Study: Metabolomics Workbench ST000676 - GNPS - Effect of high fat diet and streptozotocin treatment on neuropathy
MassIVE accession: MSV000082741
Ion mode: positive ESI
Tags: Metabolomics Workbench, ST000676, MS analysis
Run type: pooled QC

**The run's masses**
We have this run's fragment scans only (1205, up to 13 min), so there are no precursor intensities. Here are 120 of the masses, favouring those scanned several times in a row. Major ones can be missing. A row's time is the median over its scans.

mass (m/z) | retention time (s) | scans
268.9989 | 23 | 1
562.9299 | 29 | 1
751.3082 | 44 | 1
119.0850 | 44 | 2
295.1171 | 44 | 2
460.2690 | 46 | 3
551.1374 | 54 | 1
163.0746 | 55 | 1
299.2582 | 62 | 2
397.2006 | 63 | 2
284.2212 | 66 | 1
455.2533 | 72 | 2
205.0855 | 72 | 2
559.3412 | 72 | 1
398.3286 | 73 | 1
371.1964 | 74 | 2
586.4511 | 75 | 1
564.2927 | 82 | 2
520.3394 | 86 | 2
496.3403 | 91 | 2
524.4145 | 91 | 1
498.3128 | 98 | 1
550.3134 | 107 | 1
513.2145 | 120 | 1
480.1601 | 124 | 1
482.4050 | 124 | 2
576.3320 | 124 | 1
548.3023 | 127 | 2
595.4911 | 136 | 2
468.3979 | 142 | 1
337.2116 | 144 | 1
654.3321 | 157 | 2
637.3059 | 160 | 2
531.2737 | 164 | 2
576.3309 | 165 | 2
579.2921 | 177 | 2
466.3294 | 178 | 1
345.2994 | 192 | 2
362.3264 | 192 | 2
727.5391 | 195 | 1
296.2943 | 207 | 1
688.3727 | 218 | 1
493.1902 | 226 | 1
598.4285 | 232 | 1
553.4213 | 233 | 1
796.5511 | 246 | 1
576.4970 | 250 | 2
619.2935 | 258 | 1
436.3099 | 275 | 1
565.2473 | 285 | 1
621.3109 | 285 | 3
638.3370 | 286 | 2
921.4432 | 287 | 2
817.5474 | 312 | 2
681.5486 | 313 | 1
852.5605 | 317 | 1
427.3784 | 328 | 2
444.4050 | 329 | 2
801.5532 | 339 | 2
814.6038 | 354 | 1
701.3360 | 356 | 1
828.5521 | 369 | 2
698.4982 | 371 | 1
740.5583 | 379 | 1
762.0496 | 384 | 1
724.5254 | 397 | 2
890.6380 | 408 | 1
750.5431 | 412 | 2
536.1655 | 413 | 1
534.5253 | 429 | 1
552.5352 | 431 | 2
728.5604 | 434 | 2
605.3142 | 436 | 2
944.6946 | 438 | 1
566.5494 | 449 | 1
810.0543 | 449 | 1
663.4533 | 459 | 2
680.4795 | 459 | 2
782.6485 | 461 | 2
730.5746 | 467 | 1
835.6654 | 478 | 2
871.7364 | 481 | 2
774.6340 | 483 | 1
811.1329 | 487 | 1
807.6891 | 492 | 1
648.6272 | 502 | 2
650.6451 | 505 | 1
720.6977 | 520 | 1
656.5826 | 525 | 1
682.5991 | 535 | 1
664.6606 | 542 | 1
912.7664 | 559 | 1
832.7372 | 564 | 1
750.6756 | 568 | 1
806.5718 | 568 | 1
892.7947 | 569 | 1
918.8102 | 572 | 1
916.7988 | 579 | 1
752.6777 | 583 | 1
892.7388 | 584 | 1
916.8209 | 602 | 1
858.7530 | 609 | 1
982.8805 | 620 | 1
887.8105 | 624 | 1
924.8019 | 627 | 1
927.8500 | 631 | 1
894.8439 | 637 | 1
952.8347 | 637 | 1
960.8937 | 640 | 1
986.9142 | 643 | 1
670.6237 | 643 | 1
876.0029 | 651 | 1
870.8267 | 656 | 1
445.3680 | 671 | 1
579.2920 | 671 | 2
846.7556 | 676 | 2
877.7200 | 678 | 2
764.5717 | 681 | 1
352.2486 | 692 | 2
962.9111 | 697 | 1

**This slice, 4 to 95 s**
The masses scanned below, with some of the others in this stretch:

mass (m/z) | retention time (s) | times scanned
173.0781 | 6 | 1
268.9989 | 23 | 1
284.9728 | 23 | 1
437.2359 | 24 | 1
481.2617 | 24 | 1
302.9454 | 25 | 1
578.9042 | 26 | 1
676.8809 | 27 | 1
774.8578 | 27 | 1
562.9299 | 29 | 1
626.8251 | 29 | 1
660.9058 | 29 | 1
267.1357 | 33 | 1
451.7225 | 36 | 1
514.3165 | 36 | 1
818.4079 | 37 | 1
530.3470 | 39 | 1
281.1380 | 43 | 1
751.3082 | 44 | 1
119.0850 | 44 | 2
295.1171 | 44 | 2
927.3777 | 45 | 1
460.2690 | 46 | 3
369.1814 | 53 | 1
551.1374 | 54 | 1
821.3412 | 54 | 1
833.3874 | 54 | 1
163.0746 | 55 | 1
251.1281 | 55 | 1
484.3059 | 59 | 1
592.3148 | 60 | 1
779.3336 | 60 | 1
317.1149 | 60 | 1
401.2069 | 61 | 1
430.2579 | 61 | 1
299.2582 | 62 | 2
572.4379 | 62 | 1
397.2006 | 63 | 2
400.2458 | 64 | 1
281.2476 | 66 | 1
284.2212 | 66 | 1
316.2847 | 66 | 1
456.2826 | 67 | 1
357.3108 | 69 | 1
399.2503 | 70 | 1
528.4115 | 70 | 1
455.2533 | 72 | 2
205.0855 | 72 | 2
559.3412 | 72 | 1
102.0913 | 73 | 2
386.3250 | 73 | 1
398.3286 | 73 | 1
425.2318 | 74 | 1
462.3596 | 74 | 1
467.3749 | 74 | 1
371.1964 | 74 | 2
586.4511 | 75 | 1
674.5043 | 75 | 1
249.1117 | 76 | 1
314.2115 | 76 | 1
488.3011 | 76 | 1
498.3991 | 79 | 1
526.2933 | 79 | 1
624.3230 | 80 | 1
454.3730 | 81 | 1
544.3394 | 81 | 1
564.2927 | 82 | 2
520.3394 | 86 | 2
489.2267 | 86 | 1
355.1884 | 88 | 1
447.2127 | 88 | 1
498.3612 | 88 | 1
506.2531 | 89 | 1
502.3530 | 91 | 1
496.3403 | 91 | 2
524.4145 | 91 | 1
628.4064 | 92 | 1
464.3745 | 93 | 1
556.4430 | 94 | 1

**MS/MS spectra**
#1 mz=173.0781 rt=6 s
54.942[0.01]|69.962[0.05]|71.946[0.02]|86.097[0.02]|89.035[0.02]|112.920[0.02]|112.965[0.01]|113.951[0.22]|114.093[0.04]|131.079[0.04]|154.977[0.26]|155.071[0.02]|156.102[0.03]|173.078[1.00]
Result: No formula scored well. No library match.

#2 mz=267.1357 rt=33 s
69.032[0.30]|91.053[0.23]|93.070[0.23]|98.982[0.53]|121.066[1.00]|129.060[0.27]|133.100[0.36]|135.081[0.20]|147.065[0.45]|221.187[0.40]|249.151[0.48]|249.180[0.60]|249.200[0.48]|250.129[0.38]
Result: By mass alone: 135.081 C9H11O+, 93.070 C7H9+, 91.053 C7H7+. Often a marker: 91.053 (benzyl or tropylium); isomers are possible. No formula scored well. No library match.

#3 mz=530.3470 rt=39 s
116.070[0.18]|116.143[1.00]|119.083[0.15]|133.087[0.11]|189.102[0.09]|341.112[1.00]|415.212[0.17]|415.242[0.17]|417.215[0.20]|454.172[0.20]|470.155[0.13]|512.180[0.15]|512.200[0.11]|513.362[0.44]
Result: By mass alone: 116.143 C7H18N+, 116.070 C5H10NO2+. No formula scored well. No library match.

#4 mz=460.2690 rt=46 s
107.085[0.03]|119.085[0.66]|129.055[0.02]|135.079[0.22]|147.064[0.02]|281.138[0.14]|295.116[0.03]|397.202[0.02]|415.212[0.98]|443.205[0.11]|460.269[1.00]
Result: Tentative composition C26H38NO6+.
Assigned peaks:
  m/z 119.085 C9H11+
  m/z 135.079 C9H11O+
  m/z 281.138 C15H21O5+
  m/z 415.212 C24H31O6+ loss of C2H7N
  m/z 460.269 C26H38NO6+ (precursor)

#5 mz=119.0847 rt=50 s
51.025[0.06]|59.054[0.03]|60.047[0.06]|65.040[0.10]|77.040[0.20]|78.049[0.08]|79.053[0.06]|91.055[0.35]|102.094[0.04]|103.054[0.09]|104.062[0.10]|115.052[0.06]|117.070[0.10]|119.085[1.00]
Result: The ion is C9H11+. May be an in-source fragment.

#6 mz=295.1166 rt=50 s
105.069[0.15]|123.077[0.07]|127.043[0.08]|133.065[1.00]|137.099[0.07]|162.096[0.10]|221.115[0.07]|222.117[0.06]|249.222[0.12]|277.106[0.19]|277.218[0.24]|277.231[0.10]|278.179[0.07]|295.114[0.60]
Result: Mass differences fit H2O to 277.106, C6H10O5 to 133.065. By mass alone: 105.069 C8H9+. No formula scored well. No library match.

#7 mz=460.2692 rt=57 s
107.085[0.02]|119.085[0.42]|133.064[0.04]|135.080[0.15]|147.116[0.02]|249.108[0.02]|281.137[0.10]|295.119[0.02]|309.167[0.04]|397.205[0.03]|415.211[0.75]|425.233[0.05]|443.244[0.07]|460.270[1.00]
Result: Tentative composition C26H38NO6+.
Assigned peaks:
  m/z 119.085 C9H11+
  m/z 133.064 C9H9O+
  m/z 135.080 C9H11O+
  m/z 281.137 C15H21O5+
  m/z 309.167 C17H25O5+
  m/z 415.211 C24H31O6+ loss of C2H7N
  m/z 425.233 C26H33O5+ loss of H2O + NH3
  m/z 443.244 C26H35O6+ loss of NH3
  m/z 460.270 C26H38NO6+ (precursor)

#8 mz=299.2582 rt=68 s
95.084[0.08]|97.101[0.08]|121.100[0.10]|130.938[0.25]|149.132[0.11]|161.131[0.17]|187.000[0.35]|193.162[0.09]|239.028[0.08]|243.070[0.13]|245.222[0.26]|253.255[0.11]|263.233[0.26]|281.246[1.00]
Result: Mass differences fit H2O to 281.246. By mass alone: 97.101 C7H13+. No formula scored well. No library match.

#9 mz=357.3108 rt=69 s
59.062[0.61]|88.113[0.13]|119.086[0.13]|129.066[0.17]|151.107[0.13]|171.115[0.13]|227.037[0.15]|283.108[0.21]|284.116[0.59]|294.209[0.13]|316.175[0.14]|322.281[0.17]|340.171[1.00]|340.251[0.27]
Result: By mass alone: 151.107 C5H15N2O3+, 119.086 C9H11+. No formula scored well. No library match.

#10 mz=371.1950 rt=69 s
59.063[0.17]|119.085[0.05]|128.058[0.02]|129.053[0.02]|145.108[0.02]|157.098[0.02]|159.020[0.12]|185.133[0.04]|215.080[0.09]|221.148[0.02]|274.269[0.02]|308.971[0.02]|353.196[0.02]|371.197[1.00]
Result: By mass alone: 119.085 C9H11+. No formula scored well. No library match.

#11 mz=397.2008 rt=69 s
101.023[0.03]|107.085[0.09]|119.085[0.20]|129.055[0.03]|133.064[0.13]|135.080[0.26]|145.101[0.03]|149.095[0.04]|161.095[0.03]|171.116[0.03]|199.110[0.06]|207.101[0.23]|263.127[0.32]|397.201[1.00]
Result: Tentative composition C24H29O5+.
Chance of each structure for C24H30O6 [M+H-H2O]+:
  10% Dimethyldibenzylidene sorbitol, Cc1ccc(C2OC3COC(c4ccc(C)c(C)c4)OC3C(C(O)CO)O2)cc1C
  3% Cc1cc(C)cc(C2OC3COC(c4cc(C)cc(C)c4)OC3C(C(O)CO)O2)c1
  87% other
Assigned peaks:
  m/z 101.023 C4H5O3+
  m/z 107.085 C8H11+
  m/z 119.085 C9H11+
  m/z 129.055 C6H9O3+
  m/z 133.064 C9H9O+
  m/z 135.080 C9H11O+
  m/z 145.101 C11H13+
  m/z 149.095 C10H13O+
  m/z 161.095 C11H13O+
  m/z 171.116 C13H15+
  m/z 199.110 C14H15O+
  m/z 207.101 C12H15O3+
  m/z 263.127 C15H19O4+
  m/z 397.201 C24H29O5+ (precursor)

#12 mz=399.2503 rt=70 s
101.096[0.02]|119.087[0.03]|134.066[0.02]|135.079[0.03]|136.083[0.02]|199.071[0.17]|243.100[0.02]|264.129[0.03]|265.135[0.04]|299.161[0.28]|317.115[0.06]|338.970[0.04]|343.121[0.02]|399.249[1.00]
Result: [M+H]+ of C18H39O7P; best candidate, uncertain: Tri(butoxyethyl)phosphate, CCCCOCCOP(=O)(OCCOCCCC)OCCOCCCC.

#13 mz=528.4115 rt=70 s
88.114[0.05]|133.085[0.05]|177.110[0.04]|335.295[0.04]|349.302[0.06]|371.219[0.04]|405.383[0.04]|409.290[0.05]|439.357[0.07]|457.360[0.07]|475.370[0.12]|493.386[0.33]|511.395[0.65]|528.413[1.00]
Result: Tentative composition C26H58NO9+. A better scan would help confirm this.

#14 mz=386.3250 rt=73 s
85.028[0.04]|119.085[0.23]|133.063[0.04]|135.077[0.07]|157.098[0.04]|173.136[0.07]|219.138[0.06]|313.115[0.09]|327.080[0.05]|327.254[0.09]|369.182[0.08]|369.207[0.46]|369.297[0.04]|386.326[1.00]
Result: By mass alone: 119.085 C9H11+, 85.028 C4H5O2+. No formula scored well. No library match.

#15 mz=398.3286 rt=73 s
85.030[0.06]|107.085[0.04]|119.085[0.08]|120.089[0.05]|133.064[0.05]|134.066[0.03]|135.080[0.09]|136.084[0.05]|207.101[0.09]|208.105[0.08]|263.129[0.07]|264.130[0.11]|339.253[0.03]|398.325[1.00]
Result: Tentative composition C23H44NO4+.

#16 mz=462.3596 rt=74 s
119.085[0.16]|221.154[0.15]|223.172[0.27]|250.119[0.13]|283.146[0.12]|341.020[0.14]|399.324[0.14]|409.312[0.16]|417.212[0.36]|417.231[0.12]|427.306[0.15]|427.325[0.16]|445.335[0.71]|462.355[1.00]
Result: Tentative composition C28H48NO4+. A better scan would help confirm this.

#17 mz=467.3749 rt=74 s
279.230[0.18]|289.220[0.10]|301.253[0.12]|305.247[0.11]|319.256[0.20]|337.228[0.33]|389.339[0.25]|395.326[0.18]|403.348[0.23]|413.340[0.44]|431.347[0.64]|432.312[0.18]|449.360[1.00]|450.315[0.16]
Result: Tentative composition C28H51O5+. A better scan would help confirm this.

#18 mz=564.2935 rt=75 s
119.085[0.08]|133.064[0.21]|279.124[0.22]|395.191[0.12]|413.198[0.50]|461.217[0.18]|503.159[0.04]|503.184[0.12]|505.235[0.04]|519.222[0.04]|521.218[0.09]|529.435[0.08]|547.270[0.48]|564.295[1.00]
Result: Tentative composition C33H42NO7+.
Assigned peaks:
  m/z 119.085 C9H11+
  m/z 133.064 C9H9O+
  m/z 279.124 C18H17NO2+•
  m/z 395.191 C20H29NO7+•
  m/z 413.198 C27H27NO3+•
  m/z 461.217 C28H31NO5+•
  m/z 547.270 C33H39O7+ loss of NH3
  m/z 564.295 C33H42NO7+ (precursor)

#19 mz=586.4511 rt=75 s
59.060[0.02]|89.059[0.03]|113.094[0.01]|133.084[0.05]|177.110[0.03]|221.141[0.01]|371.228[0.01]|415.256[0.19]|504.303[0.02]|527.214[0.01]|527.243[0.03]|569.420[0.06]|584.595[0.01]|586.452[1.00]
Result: Tentative composition C29H64NO10+. A better scan would help confirm this.

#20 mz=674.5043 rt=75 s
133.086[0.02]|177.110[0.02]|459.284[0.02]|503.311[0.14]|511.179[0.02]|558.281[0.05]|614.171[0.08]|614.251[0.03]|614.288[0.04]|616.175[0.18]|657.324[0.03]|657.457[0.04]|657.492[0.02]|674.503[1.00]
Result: Tentative composition C33H72NO12+. This spectrum alone may not be enough to confirm it.

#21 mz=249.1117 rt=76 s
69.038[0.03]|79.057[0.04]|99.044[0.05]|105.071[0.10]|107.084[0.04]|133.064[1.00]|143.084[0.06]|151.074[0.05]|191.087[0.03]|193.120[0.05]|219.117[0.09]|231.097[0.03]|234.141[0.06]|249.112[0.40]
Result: Formula candidates: C14H17O4+ 0.87. If right, neutral C14H16O4, [M+H]+. If C14H17O4+: fragments: 143.084 C11H11+, 133.064 C9H9O+, 99.044 C5H7O2+. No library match.

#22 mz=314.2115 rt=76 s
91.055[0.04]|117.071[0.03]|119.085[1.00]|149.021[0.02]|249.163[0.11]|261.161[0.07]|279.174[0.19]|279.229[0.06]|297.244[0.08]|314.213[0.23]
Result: Likely formula C20H24O2 ([M+NH4]+, ion C20H28NO2+).
Assigned peaks:
  m/z 119.085 C9H11+
  m/z 249.163 C19H21+
  m/z 279.174 C20H23O+ loss of H2O + NH3
  m/z 314.213 C20H28NO2+ (precursor)

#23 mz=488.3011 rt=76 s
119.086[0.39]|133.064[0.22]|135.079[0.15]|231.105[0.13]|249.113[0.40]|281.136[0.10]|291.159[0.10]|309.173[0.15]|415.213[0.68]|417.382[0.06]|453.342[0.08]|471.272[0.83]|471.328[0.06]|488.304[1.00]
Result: Mass differences fit NH3 to 471.272. Formula candidates: C28H42NO6+ 0.88. If right, neutral C28H38O6, [M+NH4]+. If C28H42NO6+: assigned product ions: 471.272 C28H39O6+, 415.213 C24H31O6+, 291.159 C17H23O4+, 135.079 C9H11O+, 133.064 C9H9O+, 119.086 C9H11+. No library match.

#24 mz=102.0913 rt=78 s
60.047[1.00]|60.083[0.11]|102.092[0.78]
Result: Tentative composition C5H12NO+.

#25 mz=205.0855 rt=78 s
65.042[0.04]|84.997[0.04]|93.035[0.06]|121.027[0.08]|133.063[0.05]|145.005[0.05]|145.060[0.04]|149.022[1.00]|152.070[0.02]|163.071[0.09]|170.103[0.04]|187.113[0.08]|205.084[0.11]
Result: [M+H-H2O]+ of C12H14O4; best candidate, uncertain: Monobutyl phthalate, CCCCOC(=O)c1ccccc1C(=O)O. Likely class: Benzene and substituted derivatives. A better scan would help confirm this.
Chance of each structure for C12H14O4 [M+H-H2O]+:
  53% Monobutyl phthalate, CCCCOC(=O)c1ccccc1C(=O)O
  47% other
Assigned peaks:
  m/z 121.027 C7H5O2+ loss of C5H8O
  m/z 149.022 C8H5O3+ loss of C4H8
  m/z 205.084 C12H13O3+ (precursor)

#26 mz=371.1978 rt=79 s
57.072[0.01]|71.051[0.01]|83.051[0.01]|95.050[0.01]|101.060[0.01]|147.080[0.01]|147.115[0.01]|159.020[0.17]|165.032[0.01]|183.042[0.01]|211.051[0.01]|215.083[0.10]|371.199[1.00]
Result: Reads as metal adduct ion.

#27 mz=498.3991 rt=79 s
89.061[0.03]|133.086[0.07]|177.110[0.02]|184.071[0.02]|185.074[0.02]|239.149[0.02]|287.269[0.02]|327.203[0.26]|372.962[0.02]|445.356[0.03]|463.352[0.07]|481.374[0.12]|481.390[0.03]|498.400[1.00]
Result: Tentative composition C25H56NO8+. A better scan would help confirm this.

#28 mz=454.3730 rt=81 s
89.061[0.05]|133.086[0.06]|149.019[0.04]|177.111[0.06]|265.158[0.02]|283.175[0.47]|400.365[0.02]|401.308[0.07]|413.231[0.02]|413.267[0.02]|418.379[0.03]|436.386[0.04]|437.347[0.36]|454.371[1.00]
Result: Likely formula C23H48O7 ([M+NH4]+, ion C23H52NO7+). A better scan would help confirm this.
Chance of each structure for C23H48O7 [M+NH4]+:
  32% CCCCCCCCCCCOCCOCCOCCOCCOCCOCCO
  68% other
Assigned peaks:
  m/z 133.086 C6H13O3+
  m/z 283.175 C12H27O7+
  m/z 437.347 C23H49O7+ loss of NH3
  m/z 454.371 C23H52NO7+ (precursor)

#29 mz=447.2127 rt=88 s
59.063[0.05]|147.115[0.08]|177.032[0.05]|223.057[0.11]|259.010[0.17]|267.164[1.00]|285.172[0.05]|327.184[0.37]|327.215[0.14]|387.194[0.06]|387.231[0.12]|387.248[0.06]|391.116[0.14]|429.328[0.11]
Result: No formula scored well. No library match.

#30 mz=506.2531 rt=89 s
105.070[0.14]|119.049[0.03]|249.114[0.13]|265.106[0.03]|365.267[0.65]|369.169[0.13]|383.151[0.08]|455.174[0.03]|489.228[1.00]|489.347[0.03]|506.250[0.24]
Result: Tentative composition C30H36NO6+.
Assigned peaks:
  m/z 105.070 C8H9+
  m/z 249.114 C17H15NO+•
  m/z 369.169 C22H25O5+
  m/z 489.228 C30H33O6+ loss of NH3
  m/z 506.250 C30H36NO6+ (precursor)

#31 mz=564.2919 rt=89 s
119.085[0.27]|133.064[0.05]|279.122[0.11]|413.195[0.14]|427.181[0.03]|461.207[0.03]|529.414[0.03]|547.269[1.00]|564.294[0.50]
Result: Tentative composition C33H42NO7+.
Assigned peaks:
  m/z 119.085 C9H11+
  m/z 133.064 C9H9O+
  m/z 279.122 C15H19O5+
  m/z 413.195 C24H29O6+
  m/z 547.269 C33H39O7+ loss of NH3
  m/z 564.294 C33H42NO7+ (precursor)

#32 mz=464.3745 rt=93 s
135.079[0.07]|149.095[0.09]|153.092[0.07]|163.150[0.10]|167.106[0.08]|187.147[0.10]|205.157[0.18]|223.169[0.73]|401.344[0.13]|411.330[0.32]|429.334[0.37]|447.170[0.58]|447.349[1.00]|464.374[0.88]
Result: Likely formula C28H46O4 ([M+NH4]+, ion C28H50NO4+).
Assigned peaks:
  m/z 149.095 C10H13O+
  m/z 167.106 C10H15O2+
  m/z 187.147 C14H19+
  m/z 223.169 C14H23O2+
  m/z 429.334 C28H45O3+ loss of H2O + NH3
  m/z 447.349 C28H47O4+ loss of NH3
  m/z 464.374 C28H50NO4+ (precursor)

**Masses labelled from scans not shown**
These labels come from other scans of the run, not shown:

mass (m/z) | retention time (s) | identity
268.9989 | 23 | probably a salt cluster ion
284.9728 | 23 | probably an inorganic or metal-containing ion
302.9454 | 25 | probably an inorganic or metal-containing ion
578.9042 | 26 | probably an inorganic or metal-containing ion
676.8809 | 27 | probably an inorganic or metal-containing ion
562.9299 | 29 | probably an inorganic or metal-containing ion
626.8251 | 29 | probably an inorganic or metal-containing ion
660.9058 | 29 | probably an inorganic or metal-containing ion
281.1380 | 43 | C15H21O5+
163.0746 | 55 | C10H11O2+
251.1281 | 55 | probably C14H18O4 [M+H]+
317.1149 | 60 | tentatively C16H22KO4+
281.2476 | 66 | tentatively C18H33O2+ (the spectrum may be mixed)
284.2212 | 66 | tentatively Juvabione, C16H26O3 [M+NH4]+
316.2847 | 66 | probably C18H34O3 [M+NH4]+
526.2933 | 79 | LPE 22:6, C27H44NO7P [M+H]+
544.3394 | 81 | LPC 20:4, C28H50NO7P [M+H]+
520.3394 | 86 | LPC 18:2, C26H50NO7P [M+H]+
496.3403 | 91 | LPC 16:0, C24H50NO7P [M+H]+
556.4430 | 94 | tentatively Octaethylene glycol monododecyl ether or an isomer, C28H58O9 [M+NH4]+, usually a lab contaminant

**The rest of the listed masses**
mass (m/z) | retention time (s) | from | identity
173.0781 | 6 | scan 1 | no label
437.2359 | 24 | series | probably a PEG-type polymer or detergent, one of a series 44.026 Da apart in neutral mass
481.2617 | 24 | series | probably a PEG-type polymer or detergent, one of a series 44.026 Da apart in neutral mass
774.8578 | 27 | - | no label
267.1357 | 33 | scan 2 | no label
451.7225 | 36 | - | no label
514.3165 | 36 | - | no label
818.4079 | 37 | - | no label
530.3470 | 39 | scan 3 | no label
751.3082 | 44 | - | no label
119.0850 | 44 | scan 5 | probably C9H11+
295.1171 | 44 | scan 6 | no label
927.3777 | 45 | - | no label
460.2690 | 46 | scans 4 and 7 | tentatively C26H38NO6+
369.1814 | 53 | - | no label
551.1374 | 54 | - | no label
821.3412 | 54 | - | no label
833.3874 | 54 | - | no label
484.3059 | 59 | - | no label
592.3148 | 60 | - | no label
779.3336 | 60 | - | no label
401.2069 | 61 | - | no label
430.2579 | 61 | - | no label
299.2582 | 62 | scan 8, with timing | probably [M+H]+ of the molecule that gives 316.2847 (C18H34O3)
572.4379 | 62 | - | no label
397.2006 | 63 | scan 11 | tentatively C24H29O5+
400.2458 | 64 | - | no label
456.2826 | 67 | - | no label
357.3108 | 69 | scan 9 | no label
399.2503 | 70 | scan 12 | tentatively Tri(butoxyethyl)phosphate, C18H39O7P [M+H]+, usually a lab contaminant
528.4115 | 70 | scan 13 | tentatively C26H58NO9+
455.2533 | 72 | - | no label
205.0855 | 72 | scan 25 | tentatively Monobutyl phthalate, C12H14O4 [M+H-H2O]+, usually a lab contaminant
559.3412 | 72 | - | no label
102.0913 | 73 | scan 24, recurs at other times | tentatively C5H12NO+ (perhaps background, or a peak's tail)
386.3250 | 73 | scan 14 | no label
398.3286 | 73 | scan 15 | tentatively C23H44NO4+
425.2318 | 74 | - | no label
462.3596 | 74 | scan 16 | tentatively C28H48NO4+
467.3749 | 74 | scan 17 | tentatively C28H51O5+
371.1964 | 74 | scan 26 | probably a metal adduct ion
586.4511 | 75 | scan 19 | tentatively C29H64NO10+
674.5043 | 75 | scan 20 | tentatively C33H72NO12+
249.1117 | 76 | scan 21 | no label
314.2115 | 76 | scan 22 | probably C20H24O2 [M+NH4]+
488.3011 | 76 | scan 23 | no label
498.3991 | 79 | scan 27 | tentatively C25H56NO8+
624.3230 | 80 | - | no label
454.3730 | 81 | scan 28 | probably C23H48O7 [M+NH4]+
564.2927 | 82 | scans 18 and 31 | tentatively C33H42NO7+
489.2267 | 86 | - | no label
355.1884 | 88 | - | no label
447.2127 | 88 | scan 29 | no label
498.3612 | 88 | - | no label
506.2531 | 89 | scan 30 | tentatively C30H36NO6+
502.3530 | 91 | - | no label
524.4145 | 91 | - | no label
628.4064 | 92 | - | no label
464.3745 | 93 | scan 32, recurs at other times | probably C28H46O4 [M+NH4]+ (perhaps background, or a peak's tail)

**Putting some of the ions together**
- At 66 s, 2 masses probably come from one molecule, C18H34O3: 316.2847 [M+NH4]+ and 299.2582 [M+H]+.